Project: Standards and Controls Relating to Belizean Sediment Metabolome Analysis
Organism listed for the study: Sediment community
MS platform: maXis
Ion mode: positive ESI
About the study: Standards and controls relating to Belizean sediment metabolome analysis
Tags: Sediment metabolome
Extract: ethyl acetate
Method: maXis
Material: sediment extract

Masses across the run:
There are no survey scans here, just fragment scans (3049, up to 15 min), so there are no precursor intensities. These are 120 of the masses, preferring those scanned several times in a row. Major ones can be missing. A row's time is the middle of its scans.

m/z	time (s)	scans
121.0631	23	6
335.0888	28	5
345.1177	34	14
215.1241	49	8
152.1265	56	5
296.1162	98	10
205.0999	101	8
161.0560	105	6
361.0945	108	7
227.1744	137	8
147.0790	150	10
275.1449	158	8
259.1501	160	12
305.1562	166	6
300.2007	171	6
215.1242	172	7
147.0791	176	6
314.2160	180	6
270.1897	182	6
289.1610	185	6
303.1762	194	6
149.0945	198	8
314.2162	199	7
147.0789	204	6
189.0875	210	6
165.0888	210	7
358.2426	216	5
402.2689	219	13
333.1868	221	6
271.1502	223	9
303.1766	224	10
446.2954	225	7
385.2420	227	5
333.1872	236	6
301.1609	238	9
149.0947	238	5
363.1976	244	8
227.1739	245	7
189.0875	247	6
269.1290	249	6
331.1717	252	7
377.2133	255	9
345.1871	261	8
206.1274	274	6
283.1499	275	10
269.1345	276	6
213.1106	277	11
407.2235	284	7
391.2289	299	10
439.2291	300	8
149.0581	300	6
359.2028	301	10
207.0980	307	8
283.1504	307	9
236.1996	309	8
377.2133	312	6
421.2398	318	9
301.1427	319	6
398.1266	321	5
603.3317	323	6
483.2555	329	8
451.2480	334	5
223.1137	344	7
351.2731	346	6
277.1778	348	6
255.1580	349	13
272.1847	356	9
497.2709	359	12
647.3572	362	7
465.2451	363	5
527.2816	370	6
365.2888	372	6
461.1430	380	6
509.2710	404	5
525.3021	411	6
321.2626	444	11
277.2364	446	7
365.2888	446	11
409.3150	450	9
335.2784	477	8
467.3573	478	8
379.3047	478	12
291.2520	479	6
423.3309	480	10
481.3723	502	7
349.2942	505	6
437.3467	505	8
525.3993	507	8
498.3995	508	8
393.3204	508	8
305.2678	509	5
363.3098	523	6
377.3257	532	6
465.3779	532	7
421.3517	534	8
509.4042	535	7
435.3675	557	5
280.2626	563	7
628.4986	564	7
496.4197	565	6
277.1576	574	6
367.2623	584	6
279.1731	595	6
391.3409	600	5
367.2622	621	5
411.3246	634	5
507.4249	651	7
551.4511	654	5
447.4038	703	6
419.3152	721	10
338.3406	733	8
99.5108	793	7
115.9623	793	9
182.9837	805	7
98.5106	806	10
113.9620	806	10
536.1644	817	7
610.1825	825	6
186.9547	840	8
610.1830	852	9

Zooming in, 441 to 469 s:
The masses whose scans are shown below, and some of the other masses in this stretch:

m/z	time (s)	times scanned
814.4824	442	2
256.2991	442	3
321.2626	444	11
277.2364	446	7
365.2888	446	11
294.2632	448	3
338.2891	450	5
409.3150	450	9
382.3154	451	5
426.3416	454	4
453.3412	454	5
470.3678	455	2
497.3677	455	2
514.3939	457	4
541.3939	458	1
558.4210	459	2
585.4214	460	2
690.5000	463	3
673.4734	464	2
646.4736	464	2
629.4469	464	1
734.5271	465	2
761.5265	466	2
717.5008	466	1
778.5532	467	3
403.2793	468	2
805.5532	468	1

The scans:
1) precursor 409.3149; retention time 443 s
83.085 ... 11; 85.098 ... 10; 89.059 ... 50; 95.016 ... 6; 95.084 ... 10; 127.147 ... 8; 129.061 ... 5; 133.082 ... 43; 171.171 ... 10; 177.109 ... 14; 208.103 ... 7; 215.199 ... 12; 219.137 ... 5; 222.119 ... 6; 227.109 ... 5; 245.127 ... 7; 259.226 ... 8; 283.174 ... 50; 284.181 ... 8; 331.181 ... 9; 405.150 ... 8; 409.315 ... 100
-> Ion C21H45O7+, likely [M+H]+ of C21H44O7; structure open.
Ranked candidates for C21H44O7 [M+H]+: 25% CCCCCCCCCOCCOCCOCCOCCOCCOCCO; 10% CCCCCC(CCC)OCCOCCOCCOCCOCCOCCO; 9% CCCCC(CC(C)C)OCCOCCOCCOCCOCCOCCO; 8% CCCCCCC(CC)OCCOCCOCCOCCOCCOCCO; 7% CCCCCCCCCC(O)COCCOCCOCCOCCOCCO; 41% other
Peak formulas, by exact mass: 83.085: C6H11+; 89.059: C4H9O2+; 95.084: C7H11+; 127.147: C9H19+; 215.199: C13H27O2+; 219.137: C14H19O2+; 259.226: C15H31O3+; 283.174: C12H27O7+; 409.315: C21H45O7+ precursor

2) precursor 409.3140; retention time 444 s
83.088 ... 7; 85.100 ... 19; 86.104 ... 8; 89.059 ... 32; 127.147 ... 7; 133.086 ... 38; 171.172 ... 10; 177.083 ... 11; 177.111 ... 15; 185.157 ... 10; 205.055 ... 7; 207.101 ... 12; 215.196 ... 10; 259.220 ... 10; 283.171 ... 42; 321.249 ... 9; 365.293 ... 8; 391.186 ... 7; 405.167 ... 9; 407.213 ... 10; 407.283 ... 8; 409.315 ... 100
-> Ion formula probably C21H45O7+. This scan alone may not settle the call.

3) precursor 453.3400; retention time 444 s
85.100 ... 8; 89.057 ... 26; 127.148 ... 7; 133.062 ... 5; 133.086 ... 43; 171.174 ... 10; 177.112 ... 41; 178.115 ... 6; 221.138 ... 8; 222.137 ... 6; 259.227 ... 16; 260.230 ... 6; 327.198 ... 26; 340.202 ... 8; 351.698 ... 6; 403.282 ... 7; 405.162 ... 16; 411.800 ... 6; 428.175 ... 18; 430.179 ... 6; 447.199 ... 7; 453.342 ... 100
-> Ion formula probably C23H49O8+. This scan alone may not settle the call.

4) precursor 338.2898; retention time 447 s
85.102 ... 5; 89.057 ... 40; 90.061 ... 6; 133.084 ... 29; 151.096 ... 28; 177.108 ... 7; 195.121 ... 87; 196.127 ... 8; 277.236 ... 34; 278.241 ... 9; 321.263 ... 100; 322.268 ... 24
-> Ion formula C17H40NO5+; adduct and structure open. Another ion of the same compound would help confirm this.
Peak formulas, by exact mass: 85.102: C6H13+; 151.096: C6H15O4+; 195.121: C8H19O5+; 277.236: C15H33O4+; 321.263: C17H37O5+

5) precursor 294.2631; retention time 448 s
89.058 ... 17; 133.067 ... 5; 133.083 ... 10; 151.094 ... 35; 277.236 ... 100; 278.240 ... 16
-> Ion formula probably C15H36NO4+. Another ion of the same compound would help confirm this.
Peak formulas, by exact mass: 151.094: C6H15O4+; 277.236: C15H33O4+

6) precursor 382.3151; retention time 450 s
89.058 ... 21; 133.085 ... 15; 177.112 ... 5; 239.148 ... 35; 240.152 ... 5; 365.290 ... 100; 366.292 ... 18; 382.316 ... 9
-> Ion formula C19H44NO6+; adduct and structure open. Another ion of the same compound would help confirm this.

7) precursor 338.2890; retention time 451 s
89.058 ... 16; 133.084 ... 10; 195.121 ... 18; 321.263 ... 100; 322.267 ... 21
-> Ion formula C17H40NO5+; adduct and structure open. Another ion of the same compound would help confirm this.
Peak formulas, by exact mass: 195.121: C8H19O5+; 321.263: C17H37O5+

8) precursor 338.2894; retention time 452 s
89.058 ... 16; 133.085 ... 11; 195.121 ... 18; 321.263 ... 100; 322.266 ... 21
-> Ion C17H40NO5+, likely [M+NH4]+ of C17H36O5; structure open.
Ranked candidates for C17H36O5 [M+NH4]+: 16% 2-[2-[2-(2-nonoxyethoxy)ethoxy]ethoxy]ethanol, CCCCCCCCCOCCOCCOCCOCCO; 6% 2-[2-[2-[2-(7-methyloctoxy)ethoxy]ethoxy]ethoxy]ethanol, CC(C)CCCCCCOCCOCCOCCOCCO; 78% other
Peak formulas, by exact mass: 195.121: C8H19O5+; 321.263: C17H37O5+

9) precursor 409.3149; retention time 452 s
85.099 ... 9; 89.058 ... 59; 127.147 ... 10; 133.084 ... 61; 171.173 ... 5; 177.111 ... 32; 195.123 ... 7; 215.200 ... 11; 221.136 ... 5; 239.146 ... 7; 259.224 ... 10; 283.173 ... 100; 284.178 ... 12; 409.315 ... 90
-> Ion C21H45O7+, likely [M+H]+ of C21H44O7; structure open.
Ranked candidates for C21H44O7 [M+H]+: 12% CCCCCCCCCOCCOCCOCCOCCOCCOCCO; 88% other
Peak formulas, by exact mass: 89.058: C4H9O2+; 127.147: C9H19+; 133.084: C6H13O3+; 171.173: C11H23O+; 177.111: C8H17O4+; 221.136: C10H21O5+; 239.146: C10H23O6+; 259.224: C15H31O3+; 283.173: C12H27O7+; 409.315: C21H45O7+ precursor

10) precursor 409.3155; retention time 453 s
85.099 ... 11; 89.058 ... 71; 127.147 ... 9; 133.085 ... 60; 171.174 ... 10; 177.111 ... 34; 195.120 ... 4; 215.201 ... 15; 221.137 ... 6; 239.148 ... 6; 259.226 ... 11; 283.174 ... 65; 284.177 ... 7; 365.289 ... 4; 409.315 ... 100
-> Ion C21H45O7+, likely [M+H]+ of C21H44O7; structure open. Likely class: Organooxygen compounds.
Ranked candidates for C21H44O7 [M+H]+: 49% CCCCCCCCCOCCOCCOCCOCCOCCOCCO; 51% other
Peak formulas, by exact mass: 89.058: C4H9O2+; 127.147: C9H19+; 133.085: C6H13O3+; 171.174: C11H23O+; 177.111: C8H17O4+; 195.120: C8H19O5+; 221.137: C10H21O5+; 259.226: C15H31O3+; 283.174: C12H27O7+; 409.315: C21H45O7+ precursor

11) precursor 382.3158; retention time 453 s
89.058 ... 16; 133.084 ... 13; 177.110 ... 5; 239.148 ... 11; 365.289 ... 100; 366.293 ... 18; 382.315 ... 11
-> Ion formula C19H44NO6+; adduct and structure open. Another ion of the same compound would help confirm this.
Peak formulas, by exact mass: 177.110: C8H17O4+; 239.148: C10H23O6+; 365.289: C19H41O6+; 382.315: C19H44NO6+ precursor

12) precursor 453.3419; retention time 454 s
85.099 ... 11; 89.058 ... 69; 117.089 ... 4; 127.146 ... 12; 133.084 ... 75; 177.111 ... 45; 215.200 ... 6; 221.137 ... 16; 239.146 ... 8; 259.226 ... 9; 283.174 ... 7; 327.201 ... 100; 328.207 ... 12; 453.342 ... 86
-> Ion C23H49O8+, likely [M+H]+ of C23H48O8; structure open. Likely class: Organooxygen compounds.
Ranked candidates for C23H48O8 [M+H]+: 27% CCCCCCCCCOCCOCCOCCOCCOCCOCCOCCO; 73% other
Peak formulas, by exact mass: 133.084: C6H13O3+; 177.111: C8H17O4+; 215.200: C13H27O2+; 221.137: C10H21O5+; 239.146: C10H23O6+; 283.174: C12H27O7+; 327.201: C14H31O8+; 453.342: C23H49O8+ precursor

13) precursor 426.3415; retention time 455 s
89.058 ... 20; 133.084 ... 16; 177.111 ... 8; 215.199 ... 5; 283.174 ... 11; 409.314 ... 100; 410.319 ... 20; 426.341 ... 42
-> This mass peaks at the same time as that of scan 1, and together they fit one molecule, C21H44O7, as [M+H]+ there and [M+NH4]+ here. [M+NH4]+ of C21H44O7; best candidate, uncertain: CCCCCCCCCOCCOCCOCCOCCOCCOCCO. Likely class: Organooxygen compounds.
Ranked candidates for C21H44O7 [M+NH4]+: 60% CCCCCCCCCOCCOCCOCCOCCOCCOCCO; 40% other
Peak formulas, by exact mass: 133.084: C6H13O3+; 177.111: C8H17O4+; 215.199: C13H27O2+; 283.174: C12H27O7+; 409.314: C21H45O7+; 426.341: C21H48NO7+ precursor

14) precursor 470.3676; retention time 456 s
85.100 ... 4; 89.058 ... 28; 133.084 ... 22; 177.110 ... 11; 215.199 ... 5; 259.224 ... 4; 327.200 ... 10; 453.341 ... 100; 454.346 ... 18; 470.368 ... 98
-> [M+NH4]+ of C23H48O8; best candidate, uncertain: CCCCCCCCCOCCOCCOCCOCCOCCOCCOCCO.
Ranked candidates for C23H48O8 [M+NH4]+: 53% CCCCCCCCCOCCOCCOCCOCCOCCOCCOCCO; 47% other
Peak formulas, by exact mass: 133.084: C6H13O3+; 177.110: C8H17O4+; 215.199: C13H27O2+; 327.200: C14H31O8+; 453.341: C23H49O8+; 470.368: C23H52NO8+ precursor

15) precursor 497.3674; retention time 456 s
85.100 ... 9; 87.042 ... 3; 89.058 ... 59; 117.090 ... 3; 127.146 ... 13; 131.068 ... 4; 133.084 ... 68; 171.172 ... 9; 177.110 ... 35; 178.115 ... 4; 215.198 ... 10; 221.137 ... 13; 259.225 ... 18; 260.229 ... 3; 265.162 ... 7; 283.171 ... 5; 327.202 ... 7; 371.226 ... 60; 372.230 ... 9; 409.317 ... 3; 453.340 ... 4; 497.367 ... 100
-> Ion C25H53O9+, likely [M+H]+ of C25H52O9; structure open.
Ranked candidates for C25H52O9 [M+H]+: 33% CCCCCCCCCOCCOCCOCCOCCOCCOCCOCCOCCO; 67% other
Peak formulas, by exact mass: 85.100: C6H13+; 89.058: C4H9O2+; 117.090: C6H13O2+; 127.146: C9H19+; 133.084: C6H13O3+; 171.172: C11H23O+; 177.110: C8H17O4+; 215.198: C13H27O2+; 221.137: C10H21O5+; 259.225: C15H31O3+; 265.162: C12H25O6+; 371.226: C16H35O9+; 453.340: C23H49O8+; 497.367: C25H53O9+ precursor

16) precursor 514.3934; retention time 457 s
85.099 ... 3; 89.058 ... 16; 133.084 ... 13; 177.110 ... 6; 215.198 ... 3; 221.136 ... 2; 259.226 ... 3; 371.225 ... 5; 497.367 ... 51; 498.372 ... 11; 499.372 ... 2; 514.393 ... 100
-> Appears at about the same time as scan 15, and the two masses fit one molecule, C25H52O9, as [M+H]+ there and [M+NH4]+ here. [M+NH4]+ of C25H52O9; best candidate, uncertain: CCCCCCCCCOCCOCCOCCOCCOCCOCCOCCOCCO.
Ranked candidates for C25H52O9 [M+NH4]+: 53% CCCCCCCCCOCCOCCOCCOCCOCCOCCOCCOCCO; 47% other
Peak formulas, by exact mass: 133.084: C6H13O3+; 177.110: C8H17O4+; 215.198: C13H27O2+; 221.136: C10H21O5+; 259.226: C15H31O3+; 371.225: C16H35O9+; 497.367: C25H53O9+; 514.393: C25H56NO9+ precursor

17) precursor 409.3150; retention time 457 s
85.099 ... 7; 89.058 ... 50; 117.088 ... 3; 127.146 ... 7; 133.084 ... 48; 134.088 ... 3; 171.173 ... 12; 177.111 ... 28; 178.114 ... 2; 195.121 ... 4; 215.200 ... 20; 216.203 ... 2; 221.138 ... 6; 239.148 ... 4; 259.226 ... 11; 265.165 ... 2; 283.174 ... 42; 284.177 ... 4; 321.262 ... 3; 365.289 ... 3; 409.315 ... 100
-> Comes out with scan 13, and together they fit one molecule, C21H44O7, as [M+NH4]+ there and [M+H]+ here. So this ion is probably C21H45O7+.
Ranked candidates for C21H44O7 [M+H]+: 49% CCCCCCCCCOCCOCCOCCOCCOCCOCCO; 51% other
Peak formulas, by exact mass: 89.058: C4H9O2+; 133.084: C6H13O3+; 171.173: C11H23O+; 177.111: C8H17O4+; 195.121: C8H19O5+; 215.200: C13H27O2+; 221.138: C10H21O5+; 239.148: C10H23O6+; 259.226: C15H31O3+; 283.174: C12H27O7+; 321.262: C17H37O5+; 409.315: C21H45O7+ precursor

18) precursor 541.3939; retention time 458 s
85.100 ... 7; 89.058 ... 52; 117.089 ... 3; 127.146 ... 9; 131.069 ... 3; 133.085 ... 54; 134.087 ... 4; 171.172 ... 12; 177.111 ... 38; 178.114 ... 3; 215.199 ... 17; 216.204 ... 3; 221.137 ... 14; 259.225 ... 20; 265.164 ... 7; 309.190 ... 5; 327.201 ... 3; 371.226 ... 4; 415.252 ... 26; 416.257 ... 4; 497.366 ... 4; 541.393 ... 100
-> Ion formula C27H57O10+; adduct and structure open. Another ion of the same compound would help confirm this.
Peak formulas, by exact mass: 85.100: C6H13+; 131.069: C6H11O3+; 133.085: C6H13O3+; 171.172: C11H23O+; 177.111: C8H17O4+; 215.199: C13H27O2+; 221.137: C10H21O5+; 259.225: C15H31O3+; 309.190: C14H29O7+; 371.226: C16H35O9+; 415.252: C18H39O10+; 497.366: C25H53O9+; 541.393: C27H57O10+ precursor

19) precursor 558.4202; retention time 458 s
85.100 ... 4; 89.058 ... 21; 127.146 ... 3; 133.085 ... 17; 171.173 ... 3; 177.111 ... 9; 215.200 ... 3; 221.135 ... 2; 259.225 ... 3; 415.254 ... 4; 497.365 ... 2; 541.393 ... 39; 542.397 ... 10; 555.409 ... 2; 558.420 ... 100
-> [M+NH4]+ of C27H56O10; best candidate, uncertain: CCCCCCCCCOCCOCCOCCOCCOCCOCCOCCOCCOCCO.
Ranked candidates for C27H56O10 [M+NH4]+: 53% CCCCCCCCCOCCOCCOCCOCCOCCOCCOCCOCCOCCO; 47% other
Peak formulas, by exact mass: 85.100: C6H13+; 89.058: C4H9O2+; 133.085: C6H13O3+; 171.173: C11H23O+; 177.111: C8H17O4+; 259.225: C15H31O3+; 497.365: C25H53O9+; 541.393: C27H57O10+

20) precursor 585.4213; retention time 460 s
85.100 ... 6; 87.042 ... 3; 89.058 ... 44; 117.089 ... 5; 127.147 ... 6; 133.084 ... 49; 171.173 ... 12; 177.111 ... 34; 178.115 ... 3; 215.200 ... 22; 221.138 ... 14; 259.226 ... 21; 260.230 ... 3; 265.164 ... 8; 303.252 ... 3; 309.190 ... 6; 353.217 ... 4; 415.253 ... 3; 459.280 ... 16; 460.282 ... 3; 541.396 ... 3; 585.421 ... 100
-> Small ions: 171.173 C11H23O+, 127.147 C9H19+, 85.100 C6H13+.

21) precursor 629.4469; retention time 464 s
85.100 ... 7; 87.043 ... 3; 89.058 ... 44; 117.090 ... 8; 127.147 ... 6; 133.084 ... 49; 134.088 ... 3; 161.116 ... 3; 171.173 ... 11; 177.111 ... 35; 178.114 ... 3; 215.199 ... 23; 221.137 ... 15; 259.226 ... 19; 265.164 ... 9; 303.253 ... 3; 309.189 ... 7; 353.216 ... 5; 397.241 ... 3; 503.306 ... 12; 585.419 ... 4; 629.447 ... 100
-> Formula candidates: C32H61N4O8+ 0.16. Small ions: 161.116 C8H17O3+, 127.147 C9H19+, 87.043 C4H7O2+.

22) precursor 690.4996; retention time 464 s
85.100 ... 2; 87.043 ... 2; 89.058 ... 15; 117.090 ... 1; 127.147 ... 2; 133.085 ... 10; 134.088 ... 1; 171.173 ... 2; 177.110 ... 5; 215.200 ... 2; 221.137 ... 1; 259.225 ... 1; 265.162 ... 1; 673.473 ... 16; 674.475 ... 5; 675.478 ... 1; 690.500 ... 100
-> Small ions: 171.173 C11H23O+, 127.147 C9H19+, 87.043 C4H7O2+.

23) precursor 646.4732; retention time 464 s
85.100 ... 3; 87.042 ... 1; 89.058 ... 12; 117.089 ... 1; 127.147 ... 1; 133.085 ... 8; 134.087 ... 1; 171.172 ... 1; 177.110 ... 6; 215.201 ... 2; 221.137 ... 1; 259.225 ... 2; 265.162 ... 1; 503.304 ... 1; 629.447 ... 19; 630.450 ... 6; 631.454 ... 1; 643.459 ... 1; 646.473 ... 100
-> Ion formula C31H68NO12+; adduct and structure open. This scan alone may not settle the call.

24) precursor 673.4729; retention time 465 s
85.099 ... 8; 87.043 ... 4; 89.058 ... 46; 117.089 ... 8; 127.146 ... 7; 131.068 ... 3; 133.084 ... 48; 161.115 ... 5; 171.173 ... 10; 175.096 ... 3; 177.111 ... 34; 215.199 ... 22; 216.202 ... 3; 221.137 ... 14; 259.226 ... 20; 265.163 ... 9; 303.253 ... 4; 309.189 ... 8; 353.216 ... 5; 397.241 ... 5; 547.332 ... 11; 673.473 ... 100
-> Formula candidates: C34H65N4O9+ 0.10.

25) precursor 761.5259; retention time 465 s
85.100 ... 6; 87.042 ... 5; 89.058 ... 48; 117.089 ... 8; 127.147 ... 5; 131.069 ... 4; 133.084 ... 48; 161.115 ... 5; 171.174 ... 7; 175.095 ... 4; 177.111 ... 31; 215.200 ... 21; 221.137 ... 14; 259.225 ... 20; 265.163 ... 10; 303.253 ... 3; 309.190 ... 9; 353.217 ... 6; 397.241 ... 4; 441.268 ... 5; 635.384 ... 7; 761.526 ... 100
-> Small ions: 171.174 C11H23O+, 127.147 C9H19+.

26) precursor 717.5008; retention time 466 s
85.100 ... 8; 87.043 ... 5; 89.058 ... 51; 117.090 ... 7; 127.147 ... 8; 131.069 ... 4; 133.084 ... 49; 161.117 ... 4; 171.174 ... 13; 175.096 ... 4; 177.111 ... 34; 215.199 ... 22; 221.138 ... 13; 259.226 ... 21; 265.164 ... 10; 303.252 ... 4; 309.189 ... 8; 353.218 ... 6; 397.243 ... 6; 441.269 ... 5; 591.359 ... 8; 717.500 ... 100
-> Small ions: 171.174 C11H23O+, 161.117 C8H17O3+, 127.147 C9H19+, 89.058 C4H9O2+, 87.043 C4H7O2+. Possible markers: 89.058 (polyethylene glycol unit).

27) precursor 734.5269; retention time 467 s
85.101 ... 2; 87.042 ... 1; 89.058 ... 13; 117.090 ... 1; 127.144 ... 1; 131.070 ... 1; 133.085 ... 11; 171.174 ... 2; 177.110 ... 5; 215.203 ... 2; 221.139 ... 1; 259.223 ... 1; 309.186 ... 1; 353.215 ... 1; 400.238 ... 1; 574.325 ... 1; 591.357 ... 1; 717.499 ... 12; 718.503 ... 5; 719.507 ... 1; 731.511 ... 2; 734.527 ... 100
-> Formula candidates: C39H73N3NaO8+ 0.24. Neutral losses: NH3 to 717.499. Small ions: 131.070 C6H11O3+, 117.090 C6H13O2+, 85.101 C6H13+.

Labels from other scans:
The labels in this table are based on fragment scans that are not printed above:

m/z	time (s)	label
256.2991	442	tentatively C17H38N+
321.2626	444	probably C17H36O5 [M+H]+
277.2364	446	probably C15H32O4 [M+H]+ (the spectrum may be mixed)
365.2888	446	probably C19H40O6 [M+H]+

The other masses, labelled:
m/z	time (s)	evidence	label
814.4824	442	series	probably an ethoxylated polymer, in a series 44.026 Da apart in neutral mass
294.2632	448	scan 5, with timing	probably [M+NH4]+ of the molecule that gives 277.2364 (C15H32O4)
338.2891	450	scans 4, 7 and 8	probably C17H36O5 [M+NH4]+, in a PEG-type series, so probably a contaminant
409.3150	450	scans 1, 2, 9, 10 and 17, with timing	probably [M+H]+ of the molecule that gives 426.3416 (tentatively CCCCCCCCCOCCOCCOCCOCCOCCOCCO), usually a lab contaminant
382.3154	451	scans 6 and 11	probably C19H44NO6+, in a PEG-type series, so probably a contaminant
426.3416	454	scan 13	tentatively CCCCCCCCCOCCOCCOCCOCCOCCOCCO, C21H44O7 [M+NH4]+, usually a lab contaminant
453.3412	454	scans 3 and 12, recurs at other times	probably C23H48O8 [M+H]+ (perhaps background, or a peak's tail)
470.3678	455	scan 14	tentatively CCCCCCCCCOCCOCCOCCOCCOCCOCCOCCO, C23H48O8 [M+NH4]+, usually a lab contaminant
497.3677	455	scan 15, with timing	probably [M+H]+ of the molecule that gives 514.3939 (tentatively CCCCCCCCCOCCOCCOCCOCCOCCOCCOCCOCCO), usually a lab contaminant
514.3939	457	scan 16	tentatively CCCCCCCCCOCCOCCOCCOCCOCCOCCOCCOCCO, C25H52O9 [M+NH4]+, usually a lab contaminant
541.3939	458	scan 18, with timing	probably [M+H]+ of the molecule that gives 558.4210 (tentatively CCCCCCCCCOCCOCCOCCOCCOCCOCCOCCOCCOCCO), usually a lab contaminant
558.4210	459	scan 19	tentatively CCCCCCCCCOCCOCCOCCOCCOCCOCCOCCOCCOCCO, C27H56O10 [M+NH4]+, usually a lab contaminant
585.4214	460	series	probably an ethoxylated polymer, in a series 44.026 Da apart in neutral mass
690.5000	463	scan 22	unassigned
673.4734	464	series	probably an ethoxylated polymer, in a series 44.026 Da apart in neutral mass
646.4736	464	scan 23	probably C31H68NO12+
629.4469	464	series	probably an ethoxylated polymer, in a series 44.026 Da apart in neutral mass
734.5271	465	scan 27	unassigned
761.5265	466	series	probably an ethoxylated polymer, in a series 44.026 Da apart in neutral mass
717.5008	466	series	probably an ethoxylated polymer, in a series 44.026 Da apart in neutral mass
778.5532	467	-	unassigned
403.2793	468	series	probably an ethoxylated polymer, in a series 44.026 Da apart in neutral mass
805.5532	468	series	probably an ethoxylated polymer, in a series 44.026 Da apart in neutral mass

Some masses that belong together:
- At 446 s, 2 masses probably come from one molecule, C15H32O4: 277.2364 [M+H]+ and 294.2632 [M+NH4]+.
- At 454 s, 2 masses probably come from one molecule, tentatively CCCCCCCCCOCCOCCOCCOCCOCCOCCO (C21H44O7), usually a lab contaminant: 426.3416 [M+NH4]+ and 409.3150 [M+H]+.
- At 457 s, 2 masses probably come from one molecule, tentatively CCCCCCCCCOCCOCCOCCOCCOCCOCCOCCOCCO (C25H52O9), usually a lab contaminant: 514.3939 [M+NH4]+ and 497.3677 [M+H]+.
- At 459 s, 2 masses probably come from one molecule, tentatively CCCCCCCCCOCCOCCOCCOCCOCCOCCOCCOCCOCCO (C27H56O10), usually a lab contaminant: 558.4210 [M+NH4]+ and 541.3939 [M+H]+.